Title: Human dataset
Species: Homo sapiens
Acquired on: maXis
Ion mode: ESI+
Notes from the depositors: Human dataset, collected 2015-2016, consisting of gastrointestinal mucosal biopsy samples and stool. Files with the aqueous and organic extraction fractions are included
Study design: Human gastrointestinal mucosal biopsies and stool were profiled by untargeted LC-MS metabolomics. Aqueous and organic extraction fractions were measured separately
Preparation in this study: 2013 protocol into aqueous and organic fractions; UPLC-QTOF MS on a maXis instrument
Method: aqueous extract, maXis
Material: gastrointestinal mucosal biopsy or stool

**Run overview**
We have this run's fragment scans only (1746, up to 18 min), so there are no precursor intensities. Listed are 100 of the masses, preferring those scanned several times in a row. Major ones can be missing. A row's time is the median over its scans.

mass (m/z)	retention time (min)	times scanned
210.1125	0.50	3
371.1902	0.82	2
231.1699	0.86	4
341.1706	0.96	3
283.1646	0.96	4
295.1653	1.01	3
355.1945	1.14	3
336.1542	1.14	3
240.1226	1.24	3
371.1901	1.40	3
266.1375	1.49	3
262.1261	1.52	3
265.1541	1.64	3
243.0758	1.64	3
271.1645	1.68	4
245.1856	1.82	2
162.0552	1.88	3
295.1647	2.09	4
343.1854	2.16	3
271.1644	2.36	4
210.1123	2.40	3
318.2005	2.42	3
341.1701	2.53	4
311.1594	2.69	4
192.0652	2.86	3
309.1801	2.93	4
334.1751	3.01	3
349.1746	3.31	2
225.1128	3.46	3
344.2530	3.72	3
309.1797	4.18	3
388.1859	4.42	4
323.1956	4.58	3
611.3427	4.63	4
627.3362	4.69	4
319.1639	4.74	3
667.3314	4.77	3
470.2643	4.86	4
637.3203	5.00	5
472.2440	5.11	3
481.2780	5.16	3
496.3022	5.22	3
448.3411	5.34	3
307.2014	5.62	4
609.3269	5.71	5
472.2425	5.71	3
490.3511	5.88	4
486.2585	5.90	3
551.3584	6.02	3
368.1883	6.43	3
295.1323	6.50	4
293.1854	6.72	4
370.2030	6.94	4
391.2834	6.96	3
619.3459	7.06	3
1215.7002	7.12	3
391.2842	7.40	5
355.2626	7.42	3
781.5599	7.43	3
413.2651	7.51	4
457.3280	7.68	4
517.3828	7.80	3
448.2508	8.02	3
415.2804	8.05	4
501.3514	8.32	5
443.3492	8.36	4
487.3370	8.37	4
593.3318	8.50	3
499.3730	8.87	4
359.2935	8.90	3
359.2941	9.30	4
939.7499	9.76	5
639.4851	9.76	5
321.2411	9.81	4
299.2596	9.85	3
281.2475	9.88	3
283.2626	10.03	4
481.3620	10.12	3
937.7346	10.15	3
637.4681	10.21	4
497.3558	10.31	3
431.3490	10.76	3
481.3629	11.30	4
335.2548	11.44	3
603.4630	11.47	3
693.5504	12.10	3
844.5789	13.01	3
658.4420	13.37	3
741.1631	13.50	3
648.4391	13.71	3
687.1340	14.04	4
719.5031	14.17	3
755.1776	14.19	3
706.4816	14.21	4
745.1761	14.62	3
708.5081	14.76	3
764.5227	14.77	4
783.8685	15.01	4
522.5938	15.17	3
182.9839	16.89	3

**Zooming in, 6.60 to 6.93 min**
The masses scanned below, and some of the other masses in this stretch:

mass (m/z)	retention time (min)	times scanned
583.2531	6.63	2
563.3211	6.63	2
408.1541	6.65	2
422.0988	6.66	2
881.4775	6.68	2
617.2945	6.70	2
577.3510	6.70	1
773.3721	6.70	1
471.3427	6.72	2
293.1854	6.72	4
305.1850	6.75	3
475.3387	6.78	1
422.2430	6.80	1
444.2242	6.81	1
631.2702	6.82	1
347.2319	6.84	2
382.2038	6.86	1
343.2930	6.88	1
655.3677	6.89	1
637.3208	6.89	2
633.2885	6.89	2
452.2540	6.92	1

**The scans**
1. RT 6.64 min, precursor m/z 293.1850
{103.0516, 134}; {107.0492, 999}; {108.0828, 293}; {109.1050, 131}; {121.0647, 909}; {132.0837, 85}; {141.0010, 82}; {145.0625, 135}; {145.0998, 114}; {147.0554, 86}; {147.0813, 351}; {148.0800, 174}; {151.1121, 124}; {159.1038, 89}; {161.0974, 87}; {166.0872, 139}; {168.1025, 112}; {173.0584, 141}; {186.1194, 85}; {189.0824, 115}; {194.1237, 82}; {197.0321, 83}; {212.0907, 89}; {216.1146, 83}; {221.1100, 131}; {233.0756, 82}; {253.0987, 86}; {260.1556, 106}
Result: Likely formula C16H24N2O3 ([M+H]+, ion C16H25N2O3+). Confidence 0.84.
Peak formulas, by exact mass: 107.0492 C7H7O+ (loss of C9H18N2O2) | 121.0647 C8H9O+ (loss of C8H16N2O2) | 147.0554 C8H7N2O+ (loss of C8H18O2) | 147.0813 C10H11O+ (loss of C6H14N2O2) | 151.1121 C10H15O+ (loss of C6H10N2O2) | 168.1025 C9H14NO2+ (loss of C7H11NO)

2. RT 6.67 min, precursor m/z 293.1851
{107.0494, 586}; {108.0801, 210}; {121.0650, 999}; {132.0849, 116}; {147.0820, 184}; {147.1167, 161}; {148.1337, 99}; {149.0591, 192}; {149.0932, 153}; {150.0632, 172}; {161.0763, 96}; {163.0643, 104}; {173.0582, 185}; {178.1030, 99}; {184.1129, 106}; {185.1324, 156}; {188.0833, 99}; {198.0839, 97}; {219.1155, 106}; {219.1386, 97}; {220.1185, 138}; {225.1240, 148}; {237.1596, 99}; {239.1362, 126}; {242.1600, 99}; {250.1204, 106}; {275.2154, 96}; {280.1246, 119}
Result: Likely formula C16H24N2O3 ([M+H]+, ion C16H25N2O3+). Confidence 0.83.
Peak formulas, by exact mass: 107.0494 C7H7O+ (loss of C9H18N2O2) | 108.0801 C7H10N+ (loss of C9H15NO3) | 121.0650 C8H9O+ (loss of C8H16N2O2) | 147.1167 C11H15+ (loss of C5H10N2O3) | 148.1337 C7H18NO2+ (loss of C9H7NO) | 149.0591 C9H9O2+ (loss of C7H16N2O) | 185.1324 C14H17+ (loss of C2H8N2O3) | 219.1386 C14H19O2+ (loss of C2H6N2O) | 225.1240 C11H17N2O3+ (loss of C5H8) | 237.1596 C13H21N2O2+ (loss of C3H4O)

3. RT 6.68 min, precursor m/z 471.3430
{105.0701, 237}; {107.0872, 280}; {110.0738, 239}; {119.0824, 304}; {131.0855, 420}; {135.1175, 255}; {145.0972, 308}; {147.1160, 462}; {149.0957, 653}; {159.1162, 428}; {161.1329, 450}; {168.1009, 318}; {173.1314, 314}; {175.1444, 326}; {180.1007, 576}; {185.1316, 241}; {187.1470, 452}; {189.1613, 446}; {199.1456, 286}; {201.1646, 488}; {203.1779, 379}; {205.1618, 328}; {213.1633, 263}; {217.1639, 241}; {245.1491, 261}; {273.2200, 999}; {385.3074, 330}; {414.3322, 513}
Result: Best ion formula, uncertain: C30H47O4+. This scan alone may not settle the call.

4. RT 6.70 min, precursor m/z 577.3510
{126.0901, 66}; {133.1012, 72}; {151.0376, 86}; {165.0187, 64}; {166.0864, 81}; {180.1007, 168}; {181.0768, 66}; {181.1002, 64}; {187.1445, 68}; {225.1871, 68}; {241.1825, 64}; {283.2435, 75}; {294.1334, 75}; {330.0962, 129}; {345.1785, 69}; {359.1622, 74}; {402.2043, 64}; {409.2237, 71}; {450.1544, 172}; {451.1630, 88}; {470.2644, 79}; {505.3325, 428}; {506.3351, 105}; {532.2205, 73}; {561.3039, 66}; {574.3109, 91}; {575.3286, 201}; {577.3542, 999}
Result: Low-mass fragments fit 166.0864 C9H12NO2+, 133.1012 C10H13+.

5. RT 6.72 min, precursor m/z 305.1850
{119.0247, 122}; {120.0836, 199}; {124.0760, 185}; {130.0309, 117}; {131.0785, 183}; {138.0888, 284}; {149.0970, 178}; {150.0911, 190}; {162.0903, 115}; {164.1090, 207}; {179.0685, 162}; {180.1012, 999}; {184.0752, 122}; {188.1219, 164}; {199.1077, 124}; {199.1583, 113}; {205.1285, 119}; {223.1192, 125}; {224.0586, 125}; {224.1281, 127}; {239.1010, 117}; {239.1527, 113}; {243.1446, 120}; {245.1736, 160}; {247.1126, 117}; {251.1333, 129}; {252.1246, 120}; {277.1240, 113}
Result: Likely formula C17H24N2O3 ([M+H]+, ion C17H25N2O3+). Some main peaks are unassigned, so the spectrum may be mixed.

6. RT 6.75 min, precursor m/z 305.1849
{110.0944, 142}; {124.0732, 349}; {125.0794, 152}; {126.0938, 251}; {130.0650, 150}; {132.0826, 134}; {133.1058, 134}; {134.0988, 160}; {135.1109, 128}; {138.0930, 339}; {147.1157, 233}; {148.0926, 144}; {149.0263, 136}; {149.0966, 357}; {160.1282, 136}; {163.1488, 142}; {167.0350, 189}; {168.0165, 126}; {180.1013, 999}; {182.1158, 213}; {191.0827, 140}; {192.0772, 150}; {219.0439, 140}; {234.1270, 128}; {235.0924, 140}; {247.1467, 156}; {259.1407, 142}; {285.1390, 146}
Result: Best ion formula, uncertain: C17H25N2O3+.

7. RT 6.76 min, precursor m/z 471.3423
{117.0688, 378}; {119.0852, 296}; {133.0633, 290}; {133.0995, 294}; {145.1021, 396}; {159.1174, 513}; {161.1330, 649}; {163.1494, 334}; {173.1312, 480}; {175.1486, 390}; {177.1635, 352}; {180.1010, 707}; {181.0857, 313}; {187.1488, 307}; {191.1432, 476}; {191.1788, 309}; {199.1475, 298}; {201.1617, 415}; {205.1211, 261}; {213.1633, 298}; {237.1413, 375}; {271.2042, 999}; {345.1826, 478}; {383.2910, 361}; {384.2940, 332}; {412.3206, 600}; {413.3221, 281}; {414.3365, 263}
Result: Low-mass fragments fit 119.0852 C9H11+.

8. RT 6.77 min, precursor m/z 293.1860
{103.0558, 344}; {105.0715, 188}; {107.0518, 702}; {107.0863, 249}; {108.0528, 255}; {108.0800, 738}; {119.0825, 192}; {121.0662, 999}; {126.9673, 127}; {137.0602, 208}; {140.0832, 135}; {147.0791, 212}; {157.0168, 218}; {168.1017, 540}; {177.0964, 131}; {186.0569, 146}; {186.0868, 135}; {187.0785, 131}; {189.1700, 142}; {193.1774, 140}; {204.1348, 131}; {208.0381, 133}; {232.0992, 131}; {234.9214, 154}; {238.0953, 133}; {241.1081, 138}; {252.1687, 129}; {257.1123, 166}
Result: Best ion formula, uncertain: C16H25N2O3+. This scan alone may not settle the call.

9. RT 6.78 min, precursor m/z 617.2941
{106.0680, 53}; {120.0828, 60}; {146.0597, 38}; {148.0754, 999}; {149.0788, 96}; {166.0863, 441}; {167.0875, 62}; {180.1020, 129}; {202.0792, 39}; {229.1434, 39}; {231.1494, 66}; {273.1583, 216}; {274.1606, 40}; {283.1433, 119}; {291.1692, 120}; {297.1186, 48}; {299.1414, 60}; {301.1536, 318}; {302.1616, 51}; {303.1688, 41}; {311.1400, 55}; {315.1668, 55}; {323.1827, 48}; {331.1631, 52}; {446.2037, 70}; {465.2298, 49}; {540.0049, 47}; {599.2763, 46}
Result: Likely formula C34H40N4O7 ([M+H]+, ion C34H41N4O7+). This scan alone may not settle the call. Confidence 0.81.
Peak formulas, by exact mass: 148.0754 C9H10NO+ | 166.0863 C9H12NO2+ | 180.1020 C10H14NO2+ | 231.1494 C14H19N2O+ | 283.1433 C17H19N2O2+ | 291.1692 C16H23N2O3+ | 297.1186 C12H17N4O5+ | 301.1536 C17H21N2O3+ | 303.1688 C17H23N2O3+ | 311.1400 C18H19N2O3+ | 315.1668 C13H23N4O5+

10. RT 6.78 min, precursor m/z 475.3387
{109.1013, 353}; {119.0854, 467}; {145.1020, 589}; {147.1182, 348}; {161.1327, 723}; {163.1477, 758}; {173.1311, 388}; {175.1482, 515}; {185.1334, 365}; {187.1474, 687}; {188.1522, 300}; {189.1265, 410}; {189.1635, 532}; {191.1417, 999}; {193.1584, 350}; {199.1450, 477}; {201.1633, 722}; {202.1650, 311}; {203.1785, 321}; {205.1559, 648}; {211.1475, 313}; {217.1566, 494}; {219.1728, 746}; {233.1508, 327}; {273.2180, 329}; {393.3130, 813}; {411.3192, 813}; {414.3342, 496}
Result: Best ion formula, uncertain: C29H47O5+. This scan alone may not settle the call.

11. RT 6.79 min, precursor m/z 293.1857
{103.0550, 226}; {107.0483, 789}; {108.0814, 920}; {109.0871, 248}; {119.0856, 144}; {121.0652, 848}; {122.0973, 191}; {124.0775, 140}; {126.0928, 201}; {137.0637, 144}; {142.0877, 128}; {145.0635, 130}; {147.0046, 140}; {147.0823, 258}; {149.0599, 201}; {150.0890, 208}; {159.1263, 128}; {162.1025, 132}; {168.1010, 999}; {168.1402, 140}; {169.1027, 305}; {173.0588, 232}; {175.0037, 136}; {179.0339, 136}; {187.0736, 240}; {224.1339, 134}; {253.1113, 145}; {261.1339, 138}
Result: Best ion formula, uncertain: C16H25N2O3+.

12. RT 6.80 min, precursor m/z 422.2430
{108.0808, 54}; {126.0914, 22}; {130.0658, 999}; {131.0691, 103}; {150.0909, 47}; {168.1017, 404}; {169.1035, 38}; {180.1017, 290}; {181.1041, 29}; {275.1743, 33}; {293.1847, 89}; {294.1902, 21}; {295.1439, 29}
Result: Likely formula C25H31N3O3 ([M+H]+, ion C25H32N3O3+). Confidence 0.90.
Peak formulas, by exact mass: 108.0808 C7H10N+ | 130.0658 C9H8N+ | 150.0909 C9H12NO+ | 168.1017 C9H14NO2+ | 180.1017 C10H14NO2+ | 293.1847 C16H25N2O3+ (loss of C9H7N)

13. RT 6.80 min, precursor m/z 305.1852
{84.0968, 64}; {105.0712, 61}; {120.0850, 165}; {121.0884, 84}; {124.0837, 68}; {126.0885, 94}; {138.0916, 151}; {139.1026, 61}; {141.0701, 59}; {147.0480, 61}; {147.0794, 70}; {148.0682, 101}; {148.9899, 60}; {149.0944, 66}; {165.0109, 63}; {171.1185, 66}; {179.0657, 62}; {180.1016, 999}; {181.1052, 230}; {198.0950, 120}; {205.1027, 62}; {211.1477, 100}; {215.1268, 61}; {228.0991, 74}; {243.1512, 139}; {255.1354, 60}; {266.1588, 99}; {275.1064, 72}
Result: Likely formula C17H24N2O3 ([M+H]+, ion C17H25N2O3+). Confidence 0.86.
Peak formulas, by exact mass: 138.0916 C8H12NO+ (loss of C9H13NO2) | 141.0701 C11H9+ (loss of C6H16N2O3) | 147.0794 C10H11O+ (loss of C7H14N2O2) | 180.1016 C10H14NO2+ (loss of C7H11NO) | 211.1477 C16H19+ (loss of CH6N2O3)

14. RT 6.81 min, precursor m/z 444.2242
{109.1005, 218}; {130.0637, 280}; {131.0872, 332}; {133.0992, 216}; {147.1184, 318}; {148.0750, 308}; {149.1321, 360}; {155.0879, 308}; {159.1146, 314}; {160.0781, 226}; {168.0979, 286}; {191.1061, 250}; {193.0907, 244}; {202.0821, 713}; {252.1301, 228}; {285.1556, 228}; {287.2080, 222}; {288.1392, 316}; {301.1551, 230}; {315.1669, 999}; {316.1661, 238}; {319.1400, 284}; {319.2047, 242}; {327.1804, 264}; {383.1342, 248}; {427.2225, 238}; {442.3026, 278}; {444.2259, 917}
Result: Comes out with scan 12, and the two masses fit one molecule, C25H31N3O3, as [M+H]+ there and [M+Na]+ here. The ion is then C25H31N3NaO3+.

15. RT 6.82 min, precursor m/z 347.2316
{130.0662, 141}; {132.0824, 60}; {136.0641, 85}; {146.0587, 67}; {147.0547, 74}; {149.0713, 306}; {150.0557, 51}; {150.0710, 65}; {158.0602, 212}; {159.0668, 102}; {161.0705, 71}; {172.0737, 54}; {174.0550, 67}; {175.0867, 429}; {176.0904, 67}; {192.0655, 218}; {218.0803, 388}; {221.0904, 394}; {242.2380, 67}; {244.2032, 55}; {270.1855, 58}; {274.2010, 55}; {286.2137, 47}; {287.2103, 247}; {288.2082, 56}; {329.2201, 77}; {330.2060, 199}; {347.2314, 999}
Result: Likely formula C20H30N2O3 ([M+H]+, ion C20H31N2O3+). Confidence 0.88.
Peak formulas, by exact mass: 147.0547 C8H7N2O+ | 149.0713 C8H9N2O+ (loss of C12H22O2) | 150.0557 C8H8NO2+ (loss of C12H23NO) | 158.0602 C10H8NO+ (loss of C10H23NO2) | 159.0668 C10H9NO+• | 161.0705 C9H9N2O+ (loss of C11H22O2) | 174.0550 C10H8NO2+ (loss of C10H23NO) | 175.0867 C10H11N2O+ (loss of C10H20O2) | 192.0655 C10H10NO3+ (loss of C10H21N) | 218.0803 C12H12NO3+ (loss of C8H19N) | 270.1855 C18H24NO+ (loss of C2H7NO2) | 287.2103 C18H27N2O+ (loss of C2H4O2) | 288.2082 C19H28O2+• | 330.2060 C20H28NO3+ (loss of NH3) | 347.2314 precursor

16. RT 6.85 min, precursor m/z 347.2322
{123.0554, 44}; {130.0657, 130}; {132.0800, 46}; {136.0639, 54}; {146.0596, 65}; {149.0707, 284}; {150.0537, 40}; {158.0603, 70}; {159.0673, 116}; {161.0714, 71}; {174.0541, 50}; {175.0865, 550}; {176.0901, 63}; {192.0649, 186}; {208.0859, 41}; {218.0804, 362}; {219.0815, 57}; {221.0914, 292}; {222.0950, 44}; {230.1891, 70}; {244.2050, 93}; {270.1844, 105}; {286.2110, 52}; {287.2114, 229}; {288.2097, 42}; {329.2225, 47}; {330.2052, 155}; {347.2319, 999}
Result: Likely formula C20H30N2O3 ([M+H]+, ion C20H31N2O3+). Confidence 0.90.
Peak formulas, by exact mass: 123.0554 C6H7N2O+ | 130.0657 C9H8N+ | 132.0800 C9H10N+ | 146.0596 C9H8NO+ | 149.0707 C8H9N2O+ (loss of C12H22O2) | 158.0603 C10H8NO+ (loss of C10H23NO2) | 159.0673 C10H9NO+• | 161.0714 C9H9N2O+ (loss of C11H22O2) | 174.0541 C10H8NO2+ (loss of C10H23NO) | 175.0865 C10H11N2O+ (loss of C10H20O2) | 192.0649 C10H10NO3+ (loss of C10H21N) | 218.0804 C12H12NO3+ (loss of C8H19N) | 221.0914 C11H13N2O3+ (loss of C9H18) | 230.1891 C16H24N+ (loss of C4H7NO3) | 244.2050 C17H26N+ (loss of C3H5NO3) | 270.1844 C18H24NO+ (loss of C2H7NO2) | 287.2114 C18H27N2O+ (loss of C2H4O2) | 329.2225 C20H29N2O2+ (loss of H2O) | 330.2052 C20H28NO3+ (loss of NH3) | 347.2319 precursor

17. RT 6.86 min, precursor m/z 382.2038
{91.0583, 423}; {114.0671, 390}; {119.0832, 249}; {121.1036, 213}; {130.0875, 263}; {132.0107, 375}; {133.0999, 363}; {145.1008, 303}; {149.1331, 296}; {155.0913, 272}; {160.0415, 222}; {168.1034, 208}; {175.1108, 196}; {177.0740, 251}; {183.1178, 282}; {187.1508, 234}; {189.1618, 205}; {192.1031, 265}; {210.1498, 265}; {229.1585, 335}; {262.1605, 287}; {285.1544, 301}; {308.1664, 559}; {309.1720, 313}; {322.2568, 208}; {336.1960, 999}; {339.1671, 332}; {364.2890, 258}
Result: Best ion formula, uncertain: C20H32NO4S+. This scan alone may not settle the call.

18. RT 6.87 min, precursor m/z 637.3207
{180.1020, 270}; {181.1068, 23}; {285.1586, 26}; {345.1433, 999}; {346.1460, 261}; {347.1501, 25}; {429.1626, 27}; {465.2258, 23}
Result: Best ion formula, uncertain: C34H45N4O8+. Confidence 0.64.
Peak formulas, by exact mass: 180.1020 C10H14NO2+ | 345.1433 C18H21N2O5+

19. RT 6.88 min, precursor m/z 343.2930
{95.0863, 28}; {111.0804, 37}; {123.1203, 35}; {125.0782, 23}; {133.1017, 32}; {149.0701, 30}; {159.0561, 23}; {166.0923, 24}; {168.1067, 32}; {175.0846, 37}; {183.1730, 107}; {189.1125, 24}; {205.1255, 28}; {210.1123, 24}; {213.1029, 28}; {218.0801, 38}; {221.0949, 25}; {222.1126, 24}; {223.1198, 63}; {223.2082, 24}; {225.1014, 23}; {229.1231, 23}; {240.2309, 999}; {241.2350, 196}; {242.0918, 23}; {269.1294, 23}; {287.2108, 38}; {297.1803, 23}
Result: Best ion formula, uncertain: C19H39N2O3+. This scan alone may not settle the call. Confidence 0.86.
Peak formulas, by exact mass: 240.2309 C15H30NO+ (loss of C4H9NO2)

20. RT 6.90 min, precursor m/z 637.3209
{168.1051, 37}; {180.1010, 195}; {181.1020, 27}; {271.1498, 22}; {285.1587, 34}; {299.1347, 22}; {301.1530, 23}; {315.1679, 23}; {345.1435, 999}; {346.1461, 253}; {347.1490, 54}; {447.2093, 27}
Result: Best ion formula, uncertain: C34H45N4O8+. Confidence 0.64.
Peak formulas, by exact mass: 180.1010 C10H14NO2+ | 345.1435 C18H21N2O5+

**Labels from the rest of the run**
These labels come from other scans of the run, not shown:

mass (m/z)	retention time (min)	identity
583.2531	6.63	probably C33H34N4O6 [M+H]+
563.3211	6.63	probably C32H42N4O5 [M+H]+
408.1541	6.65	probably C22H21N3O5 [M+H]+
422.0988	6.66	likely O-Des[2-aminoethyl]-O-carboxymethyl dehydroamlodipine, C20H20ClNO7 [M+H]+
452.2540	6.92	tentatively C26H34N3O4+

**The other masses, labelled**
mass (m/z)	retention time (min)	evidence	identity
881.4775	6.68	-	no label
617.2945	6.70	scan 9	probably C34H40N4O7 [M+H]+
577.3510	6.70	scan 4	no label
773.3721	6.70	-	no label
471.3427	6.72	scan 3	tentatively C30H47O4+
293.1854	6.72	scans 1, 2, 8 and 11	probably C16H24N2O3 [M+H]+
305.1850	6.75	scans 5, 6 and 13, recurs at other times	probably C17H24N2O3 [M+H]+ (the spectrum may be mixed) (perhaps background, or a peak's tail)
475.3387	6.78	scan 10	tentatively C29H47O5+
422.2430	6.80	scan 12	probably C25H31N3O3 [M+H]+
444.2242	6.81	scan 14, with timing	probably [M+Na]+ of the molecule that gives 422.2430 (C25H31N3O3)
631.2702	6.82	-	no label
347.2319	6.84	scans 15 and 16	probably C20H30N2O3 [M+H]+
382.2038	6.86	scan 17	tentatively C20H32NO4S+
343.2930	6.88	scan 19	tentatively C19H39N2O3+
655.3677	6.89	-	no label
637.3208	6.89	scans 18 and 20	tentatively C34H45N4O8+
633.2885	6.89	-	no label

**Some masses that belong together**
- At 6.80 min, 2 masses probably come from one molecule, C25H31N3O3: 422.2430 [M+H]+ and 444.2242 [M+Na]+.